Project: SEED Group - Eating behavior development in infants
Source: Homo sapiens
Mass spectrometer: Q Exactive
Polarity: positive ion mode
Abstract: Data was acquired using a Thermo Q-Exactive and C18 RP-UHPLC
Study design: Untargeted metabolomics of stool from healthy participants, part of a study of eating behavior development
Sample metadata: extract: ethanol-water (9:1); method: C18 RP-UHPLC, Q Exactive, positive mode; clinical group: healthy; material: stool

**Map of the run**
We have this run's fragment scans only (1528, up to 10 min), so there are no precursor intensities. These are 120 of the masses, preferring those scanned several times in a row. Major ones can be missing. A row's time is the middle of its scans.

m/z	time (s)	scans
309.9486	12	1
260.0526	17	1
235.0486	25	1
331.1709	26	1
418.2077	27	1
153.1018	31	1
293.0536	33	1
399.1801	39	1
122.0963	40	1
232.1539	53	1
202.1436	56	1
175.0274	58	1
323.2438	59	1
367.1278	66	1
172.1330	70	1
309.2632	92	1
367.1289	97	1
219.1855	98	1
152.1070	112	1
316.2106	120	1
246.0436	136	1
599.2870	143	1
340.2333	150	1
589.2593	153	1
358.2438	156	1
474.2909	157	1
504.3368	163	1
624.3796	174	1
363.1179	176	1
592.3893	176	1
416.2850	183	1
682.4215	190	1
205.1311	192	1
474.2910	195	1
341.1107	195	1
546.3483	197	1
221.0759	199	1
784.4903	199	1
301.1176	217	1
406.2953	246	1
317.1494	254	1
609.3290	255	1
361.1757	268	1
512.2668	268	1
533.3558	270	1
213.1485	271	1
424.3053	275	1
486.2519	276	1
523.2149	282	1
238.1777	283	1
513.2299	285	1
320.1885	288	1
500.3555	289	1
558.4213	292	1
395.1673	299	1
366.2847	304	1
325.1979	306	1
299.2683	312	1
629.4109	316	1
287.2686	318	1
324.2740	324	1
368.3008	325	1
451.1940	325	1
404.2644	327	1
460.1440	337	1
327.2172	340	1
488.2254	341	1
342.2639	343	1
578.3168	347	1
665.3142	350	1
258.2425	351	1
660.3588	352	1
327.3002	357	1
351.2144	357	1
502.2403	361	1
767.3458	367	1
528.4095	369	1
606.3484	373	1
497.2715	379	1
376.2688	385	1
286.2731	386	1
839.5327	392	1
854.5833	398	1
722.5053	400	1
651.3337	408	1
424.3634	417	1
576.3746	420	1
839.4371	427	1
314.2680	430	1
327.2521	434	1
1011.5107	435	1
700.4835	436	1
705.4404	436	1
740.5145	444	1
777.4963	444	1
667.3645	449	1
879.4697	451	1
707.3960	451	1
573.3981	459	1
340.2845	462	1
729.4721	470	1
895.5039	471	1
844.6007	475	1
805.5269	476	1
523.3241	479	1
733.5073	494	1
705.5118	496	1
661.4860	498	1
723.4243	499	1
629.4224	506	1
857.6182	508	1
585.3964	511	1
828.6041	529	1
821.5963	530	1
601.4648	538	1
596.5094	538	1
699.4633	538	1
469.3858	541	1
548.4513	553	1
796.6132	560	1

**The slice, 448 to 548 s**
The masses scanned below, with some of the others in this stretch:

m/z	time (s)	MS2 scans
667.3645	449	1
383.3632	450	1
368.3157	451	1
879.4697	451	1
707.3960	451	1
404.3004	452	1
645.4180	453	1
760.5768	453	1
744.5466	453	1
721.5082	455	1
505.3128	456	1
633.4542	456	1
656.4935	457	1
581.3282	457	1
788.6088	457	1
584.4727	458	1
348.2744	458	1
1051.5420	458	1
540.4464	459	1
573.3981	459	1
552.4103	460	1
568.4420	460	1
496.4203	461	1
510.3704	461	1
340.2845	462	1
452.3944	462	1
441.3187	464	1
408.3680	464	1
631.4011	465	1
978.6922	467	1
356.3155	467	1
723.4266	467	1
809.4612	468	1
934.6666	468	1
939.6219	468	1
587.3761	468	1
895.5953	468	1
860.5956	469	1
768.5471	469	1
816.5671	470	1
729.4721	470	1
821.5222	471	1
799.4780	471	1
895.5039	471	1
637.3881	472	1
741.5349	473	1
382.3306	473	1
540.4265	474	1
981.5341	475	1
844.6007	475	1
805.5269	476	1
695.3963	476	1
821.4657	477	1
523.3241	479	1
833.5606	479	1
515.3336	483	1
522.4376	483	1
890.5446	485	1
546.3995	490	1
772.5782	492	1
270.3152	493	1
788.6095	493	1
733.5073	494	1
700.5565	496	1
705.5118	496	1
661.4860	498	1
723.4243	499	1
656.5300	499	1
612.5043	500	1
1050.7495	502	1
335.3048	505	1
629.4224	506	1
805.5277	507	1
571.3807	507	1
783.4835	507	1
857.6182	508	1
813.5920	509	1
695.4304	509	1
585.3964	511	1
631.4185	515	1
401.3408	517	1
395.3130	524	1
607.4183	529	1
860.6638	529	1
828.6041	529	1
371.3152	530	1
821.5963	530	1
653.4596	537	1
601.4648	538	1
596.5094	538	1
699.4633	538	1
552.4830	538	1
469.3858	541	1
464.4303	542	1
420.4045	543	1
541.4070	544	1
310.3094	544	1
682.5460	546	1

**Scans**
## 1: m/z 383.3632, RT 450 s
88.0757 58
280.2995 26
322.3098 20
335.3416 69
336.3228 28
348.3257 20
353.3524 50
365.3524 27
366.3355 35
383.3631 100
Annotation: Likely formula C23H46N2O2 ([M+H]+, ion C23H47N2O2+).
Assigned peaks: 88.0757 C4H10NO+; 280.2995 C19H38N+; 322.3098 C21H40NO+ loss of C2H7NO; 335.3416 C22H43N2+ loss of CH4O2; 348.3257 C23H42NO+ loss of H2O + NH3; 353.3524 C22H45N2O+ loss of CH2O; 365.3524 C23H45N2O+ loss of H2O; 366.3355 C23H44NO2+ loss of NH3; 383.3631 precursor

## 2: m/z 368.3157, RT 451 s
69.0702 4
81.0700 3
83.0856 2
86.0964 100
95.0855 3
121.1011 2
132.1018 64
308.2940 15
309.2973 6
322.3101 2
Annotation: Lipid FA 16:1 amide of leucine (C22H41NO3, [M+H]+); chains and positions are not fixed.
Assigned peaks: 69.0702 C5H9+; 86.0964 C5H12N+; 132.1018 C6H14NO2+; 308.2940 C20H38NO+ loss of C2H4O2

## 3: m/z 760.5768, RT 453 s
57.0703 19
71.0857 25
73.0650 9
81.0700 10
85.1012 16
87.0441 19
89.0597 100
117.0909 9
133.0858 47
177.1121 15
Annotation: Likely formula C38H78O13 ([M+NH4]+, ion C38H82NO13+). Class: Organooxygen compounds.
Ranked candidates for C38H78O13 [M+NH4]+: 52% CCCCCCCCCCCCCCOCCOCCOCCOCCOCCOCCOCCOCCOCCOCCOCCOCCO; 48% other
Assigned peaks: 57.0703 C4H9+; 71.0857 C5H11+; 73.0650 C4H9O+; 81.0700 C6H9+; 85.1012 C6H13+; 87.0441 C4H7O2+; 89.0597 C4H9O2+; 117.0909 C6H13O2+; 177.1121 C8H17O4+

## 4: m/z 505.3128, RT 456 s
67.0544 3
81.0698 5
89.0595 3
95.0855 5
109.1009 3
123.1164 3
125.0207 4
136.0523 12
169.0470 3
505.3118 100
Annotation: Ion formula probably C27H46NaO7+. This ion alone may not settle the call.
Assigned peaks: 67.0544 C5H7+; 81.0698 C6H9+; 95.0855 C7H11+; 109.1009 C8H13+; 123.1164 C9H15+; 125.0207 C4H6NaO3+; 136.0523 C8H8O2+•; 169.0470 C6H10NaO4+; 505.3118 precursor

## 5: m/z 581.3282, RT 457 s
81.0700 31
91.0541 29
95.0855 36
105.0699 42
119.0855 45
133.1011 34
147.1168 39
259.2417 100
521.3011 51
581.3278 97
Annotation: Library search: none. No confident formula. Fragments with one fitting formula: 147.1168 C11H15+, 119.0855 C9H11+, 105.0699 C8H9+, 95.0855 C7H11+, 91.0541 C7H7+, 81.0700 C6H9+.

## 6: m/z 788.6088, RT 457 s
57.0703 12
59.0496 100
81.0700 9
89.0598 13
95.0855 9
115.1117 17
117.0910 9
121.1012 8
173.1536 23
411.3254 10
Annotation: Likely formula C40H82O13 ([M+NH4]+, ion C40H86NO13+). This scan alone may not settle the call.
Ranked candidates for C40H82O13 [M+NH4]+: 33% CCCCOCC(C)OCC(C)OCC(C)OCC(C)OCC(C)OCC(C)OCC(C)OCC(C)OCC(C)OCC(C)OCC(C)OCC(C)O; 21% CCCCOC(C)COC(C)COC(C)COC(C)COC(C)COC(C)COC(C)COC(C)COC(C)COC(C)COC(C)COC(C)CO; 46% other
Assigned peaks: 57.0703 C4H9+; 59.0496 C3H7O+; 81.0700 C6H9+; 89.0598 C4H9O2+; 95.0855 C7H11+; 115.1117 C7H15O+; 117.0910 C6H13O2+; 121.1012 C9H13+; 173.1536 C10H21O2+; 411.3254 C28H43O2+

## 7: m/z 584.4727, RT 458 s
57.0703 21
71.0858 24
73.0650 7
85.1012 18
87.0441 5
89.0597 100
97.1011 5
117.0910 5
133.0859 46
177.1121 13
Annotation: [M+NH4]+ of C30H62O9; a weak lead is CCCCCCCCCCCCCCOCCOCCOCCOCCOCCOCCOCCOCCO or something close to it. Class: Organooxygen compounds.
Assigned peaks: 57.0703 C4H9+; 71.0858 C5H11+; 73.0650 C4H9O+; 85.1012 C6H13+; 87.0441 C4H7O2+; 89.0597 C4H9O2+; 97.1011 C7H13+; 117.0910 C6H13O2+; 177.1121 C8H17O4+

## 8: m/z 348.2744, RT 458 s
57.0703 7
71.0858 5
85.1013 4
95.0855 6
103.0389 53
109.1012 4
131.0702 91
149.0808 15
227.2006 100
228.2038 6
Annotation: Ion formula probably C18H38NO5+.
Assigned peaks: 57.0703 C4H9+; 71.0858 C5H11+; 95.0855 C7H11+; 103.0389 C4H7O3+; 131.0702 C6H11O3+; 149.0808 C6H13O4+; 227.2006 C14H27O2+

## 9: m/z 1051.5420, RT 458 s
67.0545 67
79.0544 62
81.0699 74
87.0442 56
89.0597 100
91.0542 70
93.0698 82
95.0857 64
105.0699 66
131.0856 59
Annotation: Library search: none. No confident formula. Fragments with one fitting formula: 131.0856 C10H11+, 105.0699 C8H9+, 95.0857 C7H11+, 93.0698 C7H9+, 91.0542 C7H7+, 89.0597 C4H9O2+, 87.0442 C4H7O2+, 81.0699 C6H9+, 79.0544 C6H7+, 67.0545 C5H7+.

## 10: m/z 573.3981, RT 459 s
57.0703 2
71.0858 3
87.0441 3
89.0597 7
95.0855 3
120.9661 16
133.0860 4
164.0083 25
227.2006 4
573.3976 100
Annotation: Likely formula C29H58O9 ([M+Na]+, ion C29H58NaO9+). This ion alone may not settle the call.
Assigned peaks: 57.0703 C4H9+; 71.0858 C5H11+; 87.0441 C4H7O2+; 89.0597 C4H9O2+; 95.0855 C7H11+; 227.2006 C14H27O2+; 573.3976 precursor

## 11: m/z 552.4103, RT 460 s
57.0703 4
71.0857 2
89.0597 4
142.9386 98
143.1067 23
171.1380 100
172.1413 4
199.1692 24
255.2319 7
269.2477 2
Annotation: Likely formula C28H54O9 ([M+NH4]+, ion C28H58NO9+).
Ranked candidates for C28H54O9 [M+NH4]+: 44% CCCCCCCCCC(=O)OCCOCCOCCOCCOCCOCCOC(=O)CCCCC; 7% CCCCCCCC(=O)OCCOCCOCCOCCOCCOCCOC(=O)CCCCCCC; 49% other
Assigned peaks: 57.0703 C4H9+; 143.1067 C8H15O2+; 171.1380 C10H19O2+; 199.1692 C12H23O2+; 255.2319 C16H31O2+

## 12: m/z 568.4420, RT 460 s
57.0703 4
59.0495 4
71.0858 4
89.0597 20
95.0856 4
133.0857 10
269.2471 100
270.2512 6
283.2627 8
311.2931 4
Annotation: Comes out with scan 10, and together they fit one molecule, C29H58O9, as [M+Na]+ there and [M+NH4]+ here. The ion is then C29H62NO9+.
Ranked candidates for C29H58O9 [M+NH4]+: 16% CCCCCCCCCCCCCCC(=O)OCCOCCOCCOCCOCCOCCOCCO (in silico); 84% other
Assigned peaks: 57.0703 C4H9+; 59.0495 C3H7O+; 71.0858 C5H11+; 89.0597 C4H9O2+; 269.2471 C17H33O2+; 283.2627 C18H35O2+

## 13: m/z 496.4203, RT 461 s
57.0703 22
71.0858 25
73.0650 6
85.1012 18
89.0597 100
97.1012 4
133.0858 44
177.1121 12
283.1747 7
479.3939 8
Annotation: [M+NH4]+ of C26H54O7; a weak lead is 3,6,9,12,15,18-Hexaoxadotriacontan-1-ol, CCCCCCCCCCCCCCOCCOCCOCCOCCOCCOCCO or something close to it. Class: Organooxygen compounds.
Assigned peaks: 57.0703 C4H9+; 71.0858 C5H11+; 73.0650 C4H9O+; 85.1012 C6H13+; 97.1012 C7H13+; 283.1747 C12H27O7+; 479.3939 C26H55O7+ loss of NH3

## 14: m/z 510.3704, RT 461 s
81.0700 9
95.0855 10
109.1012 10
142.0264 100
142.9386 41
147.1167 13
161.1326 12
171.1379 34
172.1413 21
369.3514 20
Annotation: [M+H]+ of C29H52NO4P; probably CC(C)CCCC(C)C1CCC2C3CC=C4CC(OP(=O)(O)OCCN)CCC4(C)C3CCC12C or a near isomer.
Ranked candidates for C29H52NO4P [M+H]+: 13% CC(C)CCCC(C)C1CCC2C3CC=C4CC(OP(=O)(O)OCCN)CCC4(C)C3CCC12C; 87% other
Assigned peaks: 81.0700 C6H9+; 95.0855 C7H11+; 109.1012 C8H13+; 142.0264 C2H9NO4P+; 147.1167 C11H15+; 161.1326 C12H17+; 369.3514 C27H45+

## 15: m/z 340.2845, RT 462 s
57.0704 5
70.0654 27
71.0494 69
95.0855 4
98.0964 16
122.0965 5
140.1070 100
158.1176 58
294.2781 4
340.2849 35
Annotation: Composition C20H38NO3+; not identified further.
Assigned peaks: 57.0704 C4H9+; 70.0654 C4H8N+; 71.0494 C4H7O+; 95.0855 C7H11+; 98.0964 C6H12N+; 122.0965 C8H12N+; 140.1070 C8H14NO+; 158.1176 C8H16NO2+; 340.2849 precursor

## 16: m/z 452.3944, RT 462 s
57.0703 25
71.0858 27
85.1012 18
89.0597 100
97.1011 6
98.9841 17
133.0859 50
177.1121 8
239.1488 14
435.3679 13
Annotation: [M+NH4]+ of C24H50O6; a weak lead is CCCCCCCCCCCCCCOCCOCCOCCOCCOCCO or something close to it.
Assigned peaks: 57.0703 C4H9+; 71.0858 C5H11+; 85.1012 C6H13+; 97.1011 C7H13+; 239.1488 C10H23O6+; 435.3679 C24H51O6+ loss of NH3

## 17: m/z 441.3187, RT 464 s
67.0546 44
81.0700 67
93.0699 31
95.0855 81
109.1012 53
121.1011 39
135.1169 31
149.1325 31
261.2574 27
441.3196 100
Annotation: Ion formula probably C25H45O6+.
Assigned peaks: 67.0546 C5H7+; 81.0700 C6H9+; 93.0699 C7H9+; 95.0855 C7H11+; 109.1012 C8H13+; 121.1011 C9H13+; 135.1169 C10H15+; 149.1325 C11H17+; 261.2574 C19H33+; 441.3196 precursor

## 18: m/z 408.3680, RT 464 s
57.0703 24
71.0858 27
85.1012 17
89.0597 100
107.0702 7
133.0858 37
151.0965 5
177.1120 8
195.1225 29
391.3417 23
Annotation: [M+NH4]+ of C22H46O5; a weak lead is 2-[2-[2-(2-tetradecoxyethoxy)ethoxy]ethoxy]ethanol, CCCCCCCCCCCCCCOCCOCCOCCOCCO or something close to it.
Assigned peaks: 57.0703 C4H9+; 71.0858 C5H11+; 85.1012 C6H13+; 107.0702 C4H11O3+; 151.0965 C6H15O4+; 195.1225 C8H19O5+; 391.3417 C22H47O5+ loss of NH3

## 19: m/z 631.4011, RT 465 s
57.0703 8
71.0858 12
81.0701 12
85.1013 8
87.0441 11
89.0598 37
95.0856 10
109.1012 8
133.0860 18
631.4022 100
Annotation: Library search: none. No confident formula. Fragments with one fitting formula: 109.1012 C8H13+, 95.0856 C7H11+, 89.0598 C4H9O2+, 87.0441 C4H7O2+, 85.1013 C6H13+, 81.0701 C6H9+, 71.0858 C5H11+, 57.0703 C4H9+.

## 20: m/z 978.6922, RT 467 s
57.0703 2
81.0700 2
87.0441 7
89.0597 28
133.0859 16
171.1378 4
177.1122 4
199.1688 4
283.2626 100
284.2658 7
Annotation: Likely formula C48H96O18 ([M+NH4]+, ion C48H100NO18+).
Ranked candidates for C48H96O18 [M+NH4]+: 22% CCCCCCCCCCCCCCCC(=O)OCCOCCOCCOCCOCCOCCOCCOCCOCCOCCOCCOCCOCCOCCOCCOCCO (in silico); 78% other
Assigned peaks: 87.0441 C4H7O2+; 89.0597 C4H9O2+; 171.1378 C10H19O2+; 283.2626 C18H35O2+

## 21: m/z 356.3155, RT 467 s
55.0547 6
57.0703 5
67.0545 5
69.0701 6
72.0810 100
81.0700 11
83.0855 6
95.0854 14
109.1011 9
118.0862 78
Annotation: Likely formula C21H41NO3 ([M+H]+, ion C21H42NO3+).
Assigned peaks: 55.0547 C4H7+; 57.0703 C4H9+; 67.0545 C5H7+; 69.0701 C5H9+; 72.0810 C4H10N+; 81.0700 C6H9+; 83.0855 C6H11+; 95.0854 C7H11+; 109.1011 C8H13+; 118.0862 C5H12NO2+

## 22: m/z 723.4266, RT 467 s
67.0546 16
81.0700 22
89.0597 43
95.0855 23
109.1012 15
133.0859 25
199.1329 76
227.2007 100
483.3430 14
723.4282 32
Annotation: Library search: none. Candidate ion formulas, none certain: C34H63N2O14+, score 0.25; C32H68O15P+, score 0.13. Fragments with one fitting formula: 109.1012 C8H13+, 95.0855 C7H11+, 89.0597 C4H9O2+, 81.0700 C6H9+, 67.0546 C5H7+.

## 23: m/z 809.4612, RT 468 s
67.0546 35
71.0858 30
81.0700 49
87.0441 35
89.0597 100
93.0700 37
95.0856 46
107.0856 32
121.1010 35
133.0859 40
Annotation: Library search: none. No confident formula. Fragments with one fitting formula: 121.1010 C9H13+, 107.0856 C8H11+, 95.0856 C7H11+, 93.0700 C7H9+, 89.0597 C4H9O2+, 87.0441 C4H7O2+, 81.0700 C6H9+, 71.0858 C5H11+, 67.0546 C5H7+.

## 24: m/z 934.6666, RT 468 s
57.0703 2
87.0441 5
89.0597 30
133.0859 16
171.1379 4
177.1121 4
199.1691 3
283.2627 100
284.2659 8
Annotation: [M+NH4]+ of C46H92O17; probably CCCCCCCCCCCCCCCC(=O)OCCOCCOCCOCCOCCOCCOCCOCCOCCOCCOCCOCCOCCOCCOCCO or a near isomer.
Assigned peaks: 87.0441 C4H7O2+; 89.0597 C4H9O2+; 283.2627 C18H35O2+

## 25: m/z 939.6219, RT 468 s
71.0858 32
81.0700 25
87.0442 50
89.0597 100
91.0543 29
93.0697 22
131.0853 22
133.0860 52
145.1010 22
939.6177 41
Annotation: Appears at about the same time as scan 24, and the two masses fit one molecule, C46H92O17, as [M+NH4]+ there and [M+Na]+ here. [M+Na]+ of C46H92O17; a weak lead is CCCCCCCCCCCCCCCC(=O)OCCOCCOCCOCCOCCOCCOCCOCCOCCOCCOCCOCCOCCOCCOCCO or something close to it. This ion alone may not settle the call.
Assigned peaks: 71.0858 C5H11+; 81.0700 C6H9+; 87.0442 C4H7O2+; 89.0597 C4H9O2+; 91.0543 C7H7+; 93.0697 C7H9+; 131.0853 C10H11+; 145.1010 C11H13+; 939.6177 precursor

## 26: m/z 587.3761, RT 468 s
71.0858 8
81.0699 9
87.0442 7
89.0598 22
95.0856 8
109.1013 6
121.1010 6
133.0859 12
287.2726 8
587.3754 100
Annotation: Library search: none. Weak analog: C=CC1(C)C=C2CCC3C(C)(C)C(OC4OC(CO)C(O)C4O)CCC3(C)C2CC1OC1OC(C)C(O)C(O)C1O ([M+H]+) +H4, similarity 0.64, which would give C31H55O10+. Candidate ion formulas, none certain: C31H55O10+, score 0.23. Fragments with one fitting formula: 121.1010 C9H13+, 109.1013 C8H13+, 95.0856 C7H11+, 89.0598 C4H9O2+, 87.0442 C4H7O2+, 81.0699 C6H9+, 71.0858 C5H11+.

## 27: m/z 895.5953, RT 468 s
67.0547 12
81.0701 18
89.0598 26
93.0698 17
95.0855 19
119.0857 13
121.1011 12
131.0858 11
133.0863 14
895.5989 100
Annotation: [M+Na]+ of C44H88O16; a weak lead is CCCCCCCCCCCCCCCC(=O)OCCOCCOCCOCCOCCOCCOCCOCCOCCOCCOCCOCCOCCOCCO or something close to it. This ion alone may not settle the call.
Assigned peaks: 67.0547 C5H7+; 81.0701 C6H9+; 89.0598 C4H9O2+; 93.0698 C7H9+; 95.0855 C7H11+; 119.0857 C9H11+; 121.1011 C9H13+; 131.0858 C10H11+; 895.5989 precursor

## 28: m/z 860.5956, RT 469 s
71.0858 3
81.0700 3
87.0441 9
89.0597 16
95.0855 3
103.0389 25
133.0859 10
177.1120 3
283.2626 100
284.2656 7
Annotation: Likely formula C42H82O16 ([M+NH4]+, ion C42H86NO16+).
Assigned peaks: 87.0441 C4H7O2+; 89.0597 C4H9O2+; 103.0389 C4H7O3+; 283.2626 C18H35O2+

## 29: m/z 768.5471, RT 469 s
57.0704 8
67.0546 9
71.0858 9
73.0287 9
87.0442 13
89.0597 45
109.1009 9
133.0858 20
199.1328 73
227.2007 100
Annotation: Likely formula C39H74O13 ([M+NH4]+, ion C39H78NO13+).
Assigned peaks: 57.0704 C4H9+; 67.0546 C5H7+; 71.0858 C5H11+; 73.0287 C3H5O2+; 87.0442 C4H7O2+; 89.0597 C4H9O2+; 109.1009 C8H13+; 199.1328 C11H19O3+; 227.2007 C14H27O2+

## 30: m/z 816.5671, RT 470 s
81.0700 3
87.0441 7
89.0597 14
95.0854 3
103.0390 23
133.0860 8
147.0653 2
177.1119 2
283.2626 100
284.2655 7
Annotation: Likely formula C40H78O15 ([M+NH4]+, ion C40H82NO15+).
Ranked candidates for C40H78O15 [M+NH4]+: 49% CCCCCCCCCCCCCCCC(=O)OCCOCCOCCOCCOCCOCCOCCOCCOCCOCCOCCOCC(=O)O; 51% other
Assigned peaks: 87.0441 C4H7O2+; 89.0597 C4H9O2+; 103.0390 C4H7O3+; 283.2626 C18H35O2+

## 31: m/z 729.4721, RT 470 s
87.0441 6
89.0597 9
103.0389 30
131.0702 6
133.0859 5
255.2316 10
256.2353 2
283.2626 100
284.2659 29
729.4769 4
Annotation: Ion formula probably C37H70NaO12+. This ion alone may not settle the call.
Assigned peaks: 87.0441 C4H7O2+; 89.0597 C4H9O2+; 103.0389 C4H7O3+; 131.0702 C6H11O3+; 255.2316 C16H31O2+; 283.2626 C18H35O2+; 729.4769 precursor

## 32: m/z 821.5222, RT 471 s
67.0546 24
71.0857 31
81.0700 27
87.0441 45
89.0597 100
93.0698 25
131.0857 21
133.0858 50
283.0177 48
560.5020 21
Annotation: Appears at about the same time as scan 30, and together they fit one molecule, C40H78O15, as [M+NH4]+ there and [M+Na]+ here. The ion is then C40H78NaO15+.
Assigned peaks: 67.0546 C5H7+; 71.0857 C5H11+; 81.0700 C6H9+; 87.0441 C4H7O2+; 89.0597 C4H9O2+; 93.0698 C7H9+; 131.0857 C10H11+

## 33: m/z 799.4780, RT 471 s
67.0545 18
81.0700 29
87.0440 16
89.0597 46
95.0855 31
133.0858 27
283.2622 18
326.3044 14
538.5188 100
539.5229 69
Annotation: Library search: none. No confident formula. Fragments with one fitting formula: 95.0855 C7H11+, 89.0597 C4H9O2+, 87.0440 C4H7O2+, 81.0700 C6H9+, 67.0545 C5H7+.

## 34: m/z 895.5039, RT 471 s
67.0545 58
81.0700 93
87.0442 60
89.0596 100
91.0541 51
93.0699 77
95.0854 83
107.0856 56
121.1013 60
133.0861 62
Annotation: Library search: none. No confident formula. Fragments with one fitting formula: 121.1013 C9H13+, 107.0856 C8H11+, 95.0854 C7H11+, 93.0699 C7H9+, 91.0541 C7H7+, 89.0596 C4H9O2+, 87.0442 C4H7O2+, 81.0700 C6H9+, 67.0545 C5H7+.

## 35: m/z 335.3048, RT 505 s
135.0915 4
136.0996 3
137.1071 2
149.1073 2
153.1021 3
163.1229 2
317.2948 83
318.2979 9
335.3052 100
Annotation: Likely formula C21H38N2O ([M+H]+, ion C21H39N2O+).
Assigned peaks: 135.0915 C8H11N2+; 153.1021 C8H13N2O+; 317.2948 C21H37N2+ loss of H2O; 335.3052 precursor

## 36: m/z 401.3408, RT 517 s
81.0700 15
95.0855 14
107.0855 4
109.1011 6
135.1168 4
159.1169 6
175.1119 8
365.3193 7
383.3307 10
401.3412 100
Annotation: Level 2: 7-Oxocholesterol | C27H44O2 | [M+H]+ | CC(C)CCCC(C)C1CCC2C3C(=O)C=C4CC(O)CCC4(C)C3CCC12C A positional isomer or stereoisomer could give the same spectrum.
Assigned peaks: 81.0700 C6H9+; 95.0855 C7H11+; 107.0855 C8H11+; 109.1011 C8H13+; 135.1168 C10H15+; 159.1169 C12H15+; 175.1119 C12H15O+; 365.3193 C27H41+ loss of 2 H2O; 383.3307 C27H43O+ loss of H2O; 401.3412 precursor

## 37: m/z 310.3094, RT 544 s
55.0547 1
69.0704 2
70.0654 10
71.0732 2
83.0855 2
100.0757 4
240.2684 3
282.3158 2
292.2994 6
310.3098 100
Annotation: Ion formula probably C20H40NO+.
Assigned peaks: 55.0547 C4H7+; 69.0704 C5H9+; 70.0654 C4H8N+; 83.0855 C6H11+; 100.0757 C5H10NO+; 240.2684 C16H34N+ loss of C4H6O; 282.3158 C19H40N+ loss of CO; 292.2994 C20H38N+ loss of H2O; 310.3098 precursor

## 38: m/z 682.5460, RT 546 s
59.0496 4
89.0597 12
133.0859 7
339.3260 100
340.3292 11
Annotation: Likely formula C36H72O10 ([M+NH4]+, ion C36H76NO10+).
Ranked candidates for C36H72O10 [M+NH4]+: 20% CCCCCCCCCCCCCCCCCCCC(=O)OCCOCCOCCOCCOCCOCCOCCOCCO (in silico); 4% CCCCCCCCC=CCCCCCCCCOCCOCCOCCOCCOCCOCCOCCOCCOCCO; 76% other
Assigned peaks: 59.0496 C3H7O+; 339.3260 C22H43O2+

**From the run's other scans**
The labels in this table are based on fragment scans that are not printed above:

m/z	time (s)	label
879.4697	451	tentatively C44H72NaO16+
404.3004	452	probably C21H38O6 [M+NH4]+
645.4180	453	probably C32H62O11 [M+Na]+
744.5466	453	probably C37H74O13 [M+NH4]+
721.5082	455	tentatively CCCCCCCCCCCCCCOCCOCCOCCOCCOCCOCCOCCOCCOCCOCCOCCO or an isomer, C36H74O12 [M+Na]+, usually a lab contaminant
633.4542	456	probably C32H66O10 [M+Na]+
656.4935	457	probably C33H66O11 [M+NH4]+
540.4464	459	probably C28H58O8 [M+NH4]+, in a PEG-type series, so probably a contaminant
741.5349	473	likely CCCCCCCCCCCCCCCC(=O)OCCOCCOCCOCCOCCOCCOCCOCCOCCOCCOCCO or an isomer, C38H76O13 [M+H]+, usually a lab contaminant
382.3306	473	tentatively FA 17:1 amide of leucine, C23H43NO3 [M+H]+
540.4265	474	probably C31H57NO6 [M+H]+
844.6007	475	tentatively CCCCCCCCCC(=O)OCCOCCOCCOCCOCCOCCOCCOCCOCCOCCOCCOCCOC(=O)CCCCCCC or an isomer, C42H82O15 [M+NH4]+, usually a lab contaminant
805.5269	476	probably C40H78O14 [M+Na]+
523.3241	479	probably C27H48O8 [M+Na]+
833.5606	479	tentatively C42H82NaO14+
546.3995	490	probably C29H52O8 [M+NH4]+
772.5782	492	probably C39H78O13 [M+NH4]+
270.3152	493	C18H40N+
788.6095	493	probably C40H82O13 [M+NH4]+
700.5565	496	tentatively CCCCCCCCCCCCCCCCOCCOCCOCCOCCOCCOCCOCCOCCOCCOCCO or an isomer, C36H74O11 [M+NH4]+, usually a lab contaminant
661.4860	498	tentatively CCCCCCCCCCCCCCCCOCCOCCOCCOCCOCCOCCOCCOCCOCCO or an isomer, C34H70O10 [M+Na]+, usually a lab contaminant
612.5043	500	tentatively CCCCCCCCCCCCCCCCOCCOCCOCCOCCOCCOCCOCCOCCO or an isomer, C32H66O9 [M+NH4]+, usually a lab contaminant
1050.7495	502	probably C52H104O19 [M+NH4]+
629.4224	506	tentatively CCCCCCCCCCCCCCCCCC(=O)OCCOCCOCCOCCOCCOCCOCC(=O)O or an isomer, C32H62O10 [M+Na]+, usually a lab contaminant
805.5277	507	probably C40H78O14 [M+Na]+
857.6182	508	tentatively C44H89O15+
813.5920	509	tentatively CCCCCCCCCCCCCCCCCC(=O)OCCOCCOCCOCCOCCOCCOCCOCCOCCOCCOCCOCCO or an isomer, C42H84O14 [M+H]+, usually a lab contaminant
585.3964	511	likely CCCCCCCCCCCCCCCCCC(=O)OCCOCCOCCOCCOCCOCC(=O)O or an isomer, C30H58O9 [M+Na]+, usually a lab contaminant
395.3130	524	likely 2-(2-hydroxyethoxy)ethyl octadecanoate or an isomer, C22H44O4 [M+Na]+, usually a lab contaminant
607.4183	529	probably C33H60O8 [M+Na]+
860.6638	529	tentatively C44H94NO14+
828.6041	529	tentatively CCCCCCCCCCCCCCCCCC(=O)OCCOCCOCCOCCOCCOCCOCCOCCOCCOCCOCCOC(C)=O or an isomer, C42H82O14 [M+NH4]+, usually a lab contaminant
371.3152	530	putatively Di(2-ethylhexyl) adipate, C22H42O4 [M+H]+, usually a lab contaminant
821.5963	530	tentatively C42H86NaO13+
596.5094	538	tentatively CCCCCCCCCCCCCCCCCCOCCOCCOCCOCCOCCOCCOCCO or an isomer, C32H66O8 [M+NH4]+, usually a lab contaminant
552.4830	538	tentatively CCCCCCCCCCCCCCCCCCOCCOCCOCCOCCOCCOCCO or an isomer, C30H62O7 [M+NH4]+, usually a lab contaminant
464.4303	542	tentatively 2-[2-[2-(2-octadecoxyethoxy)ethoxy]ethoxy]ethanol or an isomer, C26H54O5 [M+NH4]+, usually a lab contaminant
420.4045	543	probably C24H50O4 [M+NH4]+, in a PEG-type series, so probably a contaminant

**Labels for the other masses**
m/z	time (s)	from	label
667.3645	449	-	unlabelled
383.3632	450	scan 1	probably C23H46N2O2 [M+H]+
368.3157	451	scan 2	FA 16:1 amide of leucine, C22H41NO3 [M+H]+
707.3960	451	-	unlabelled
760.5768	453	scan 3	probably C38H78O13 [M+NH4]+
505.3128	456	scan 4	tentatively C27H46NaO7+
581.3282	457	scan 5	unlabelled
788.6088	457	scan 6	probably C40H82O13 [M+NH4]+
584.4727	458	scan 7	tentatively CCCCCCCCCCCCCCOCCOCCOCCOCCOCCOCCOCCOCCO or an isomer, C30H62O9 [M+NH4]+, usually a lab contaminant
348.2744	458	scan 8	tentatively C18H38NO5+
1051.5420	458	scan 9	unlabelled
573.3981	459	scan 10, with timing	probably [M+Na]+ of the molecule that gives 568.4420 (C29H58O9)
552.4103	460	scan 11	probably C28H54O9 [M+NH4]+
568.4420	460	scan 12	probably C29H58O9 [M+NH4]+
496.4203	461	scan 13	tentatively 3,6,9,12,15,18-Hexaoxadotriacontan-1-ol or an isomer, C26H54O7 [M+NH4]+, usually a lab contaminant
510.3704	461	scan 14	likely CC(C)CCCC(C)C1CCC2C3CC=C4CC(OP(=O)(O)OCCN)CCC4(C)C3CCC12C or an isomer, C29H52NO4P [M+H]+
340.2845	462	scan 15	C20H38NO3+
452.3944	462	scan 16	tentatively CCCCCCCCCCCCCCOCCOCCOCCOCCOCCO or an isomer, C24H50O6 [M+NH4]+, usually a lab contaminant
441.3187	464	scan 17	tentatively C25H45O6+
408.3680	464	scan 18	tentatively 2-[2-[2-(2-tetradecoxyethoxy)ethoxy]ethoxy]ethanol or an isomer, C22H46O5 [M+NH4]+, usually a lab contaminant
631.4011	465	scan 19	unlabelled
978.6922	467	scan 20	probably C48H96O18 [M+NH4]+
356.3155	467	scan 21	probably C21H41NO3 [M+H]+
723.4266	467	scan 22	unlabelled
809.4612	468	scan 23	unlabelled
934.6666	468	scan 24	likely CCCCCCCCCCCCCCCC(=O)OCCOCCOCCOCCOCCOCCOCCOCCOCCOCCOCCOCCOCCOCCOCCO or an isomer, C46H92O17 [M+NH4]+, usually a lab contaminant
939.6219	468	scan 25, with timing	probably [M+Na]+ of the molecule that gives 934.6666 (C46H92O17), usually a lab contaminant
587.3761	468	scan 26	unlabelled
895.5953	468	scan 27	tentatively CCCCCCCCCCCCCCCC(=O)OCCOCCOCCOCCOCCOCCOCCOCCOCCOCCOCCOCCOCCOCCO or an isomer, C44H88O16 [M+Na]+, usually a lab contaminant
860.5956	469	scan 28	probably C42H82O16 [M+NH4]+
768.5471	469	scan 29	probably C39H74O13 [M+NH4]+
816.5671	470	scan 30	probably C40H78O15 [M+NH4]+
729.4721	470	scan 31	tentatively C37H70NaO12+
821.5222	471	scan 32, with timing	probably [M+Na]+ of the molecule that gives 816.5671 (C40H78O15)
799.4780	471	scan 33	unlabelled
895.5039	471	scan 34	unlabelled
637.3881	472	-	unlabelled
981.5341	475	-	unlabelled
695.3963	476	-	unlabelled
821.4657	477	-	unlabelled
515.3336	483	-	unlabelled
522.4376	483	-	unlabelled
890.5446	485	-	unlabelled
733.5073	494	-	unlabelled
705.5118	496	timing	probably [M+Na]+ of the molecule that gives 700.5565 (C36H74O11), usually a lab contaminant
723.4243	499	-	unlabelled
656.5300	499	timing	probably [M+NH4]+ of the molecule that gives 661.4860 (tentatively CCCCCCCCCCCCCCCCOCCOCCOCCOCCOCCOCCOCCOCCOCCO or an isomer), usually a lab contaminant
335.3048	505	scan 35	probably C21H38N2O [M+H]+
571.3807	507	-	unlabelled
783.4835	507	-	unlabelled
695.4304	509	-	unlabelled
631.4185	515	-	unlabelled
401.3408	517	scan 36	putatively 7-Oxocholesterol, C27H44O2 [M+H]+
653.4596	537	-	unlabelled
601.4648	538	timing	probably [M+Na]+ of the molecule that gives 596.5094 (tentatively CCCCCCCCCCCCCCCCCCOCCOCCOCCOCCOCCOCCOCCO or an isomer), usually a lab contaminant
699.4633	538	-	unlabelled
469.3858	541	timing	probably [M+Na]+ of the molecule that gives 464.4303 (C26H54O5), usually a lab contaminant
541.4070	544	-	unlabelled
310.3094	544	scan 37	tentatively C20H40NO+
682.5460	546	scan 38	probably C36H72O10 [M+NH4]+

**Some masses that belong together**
- At 460 s, 2 masses probably come from one molecule, C29H58O9: 568.4420 [M+NH4]+ and 573.3981 [M+Na]+.
- At 468 s, 2 masses probably come from one molecule, likely CCCCCCCCCCCCCCCC(=O)OCCOCCOCCOCCOCCOCCOCCOCCOCCOCCOCCOCCOCCOCCOCCO or an isomer (C46H92O17), usually a lab contaminant: 934.6666 [M+NH4]+ and 939.6219 [M+Na]+.
- At 470 s, 2 masses probably come from one molecule, C40H78O15: 816.5671 [M+NH4]+ and 821.5222 [M+Na]+.
- At 496 s, 2 masses probably come from one molecule, tentatively CCCCCCCCCCCCCCCCOCCOCCOCCOCCOCCOCCOCCOCCOCCOCCO or an isomer (C36H74O11), usually a lab contaminant: 700.5565 [M+NH4]+ and 705.5118 [M+Na]+.
- At 498 s, 2 masses probably come from one molecule, tentatively CCCCCCCCCCCCCCCCOCCOCCOCCOCCOCCOCCOCCOCCOCCO or an isomer (C34H70O10), usually a lab contaminant: 661.4860 [M+Na]+ and 656.5300 [M+NH4]+.
- At 538 s, 2 masses probably come from one molecule, tentatively CCCCCCCCCCCCCCCCCCOCCOCCOCCOCCOCCOCCOCCO or an isomer (C32H66O8), usually a lab contaminant: 596.5094 [M+NH4]+ and 601.4648 [M+Na]+.
- At 542 s, 2 masses probably come from one molecule, tentatively 2-[2-[2-(2-octadecoxyethoxy)ethoxy]ethoxy]ethanol or an isomer (C26H54O5), usually a lab contaminant: 464.4303 [M+NH4]+ and 469.3858 [M+Na]+.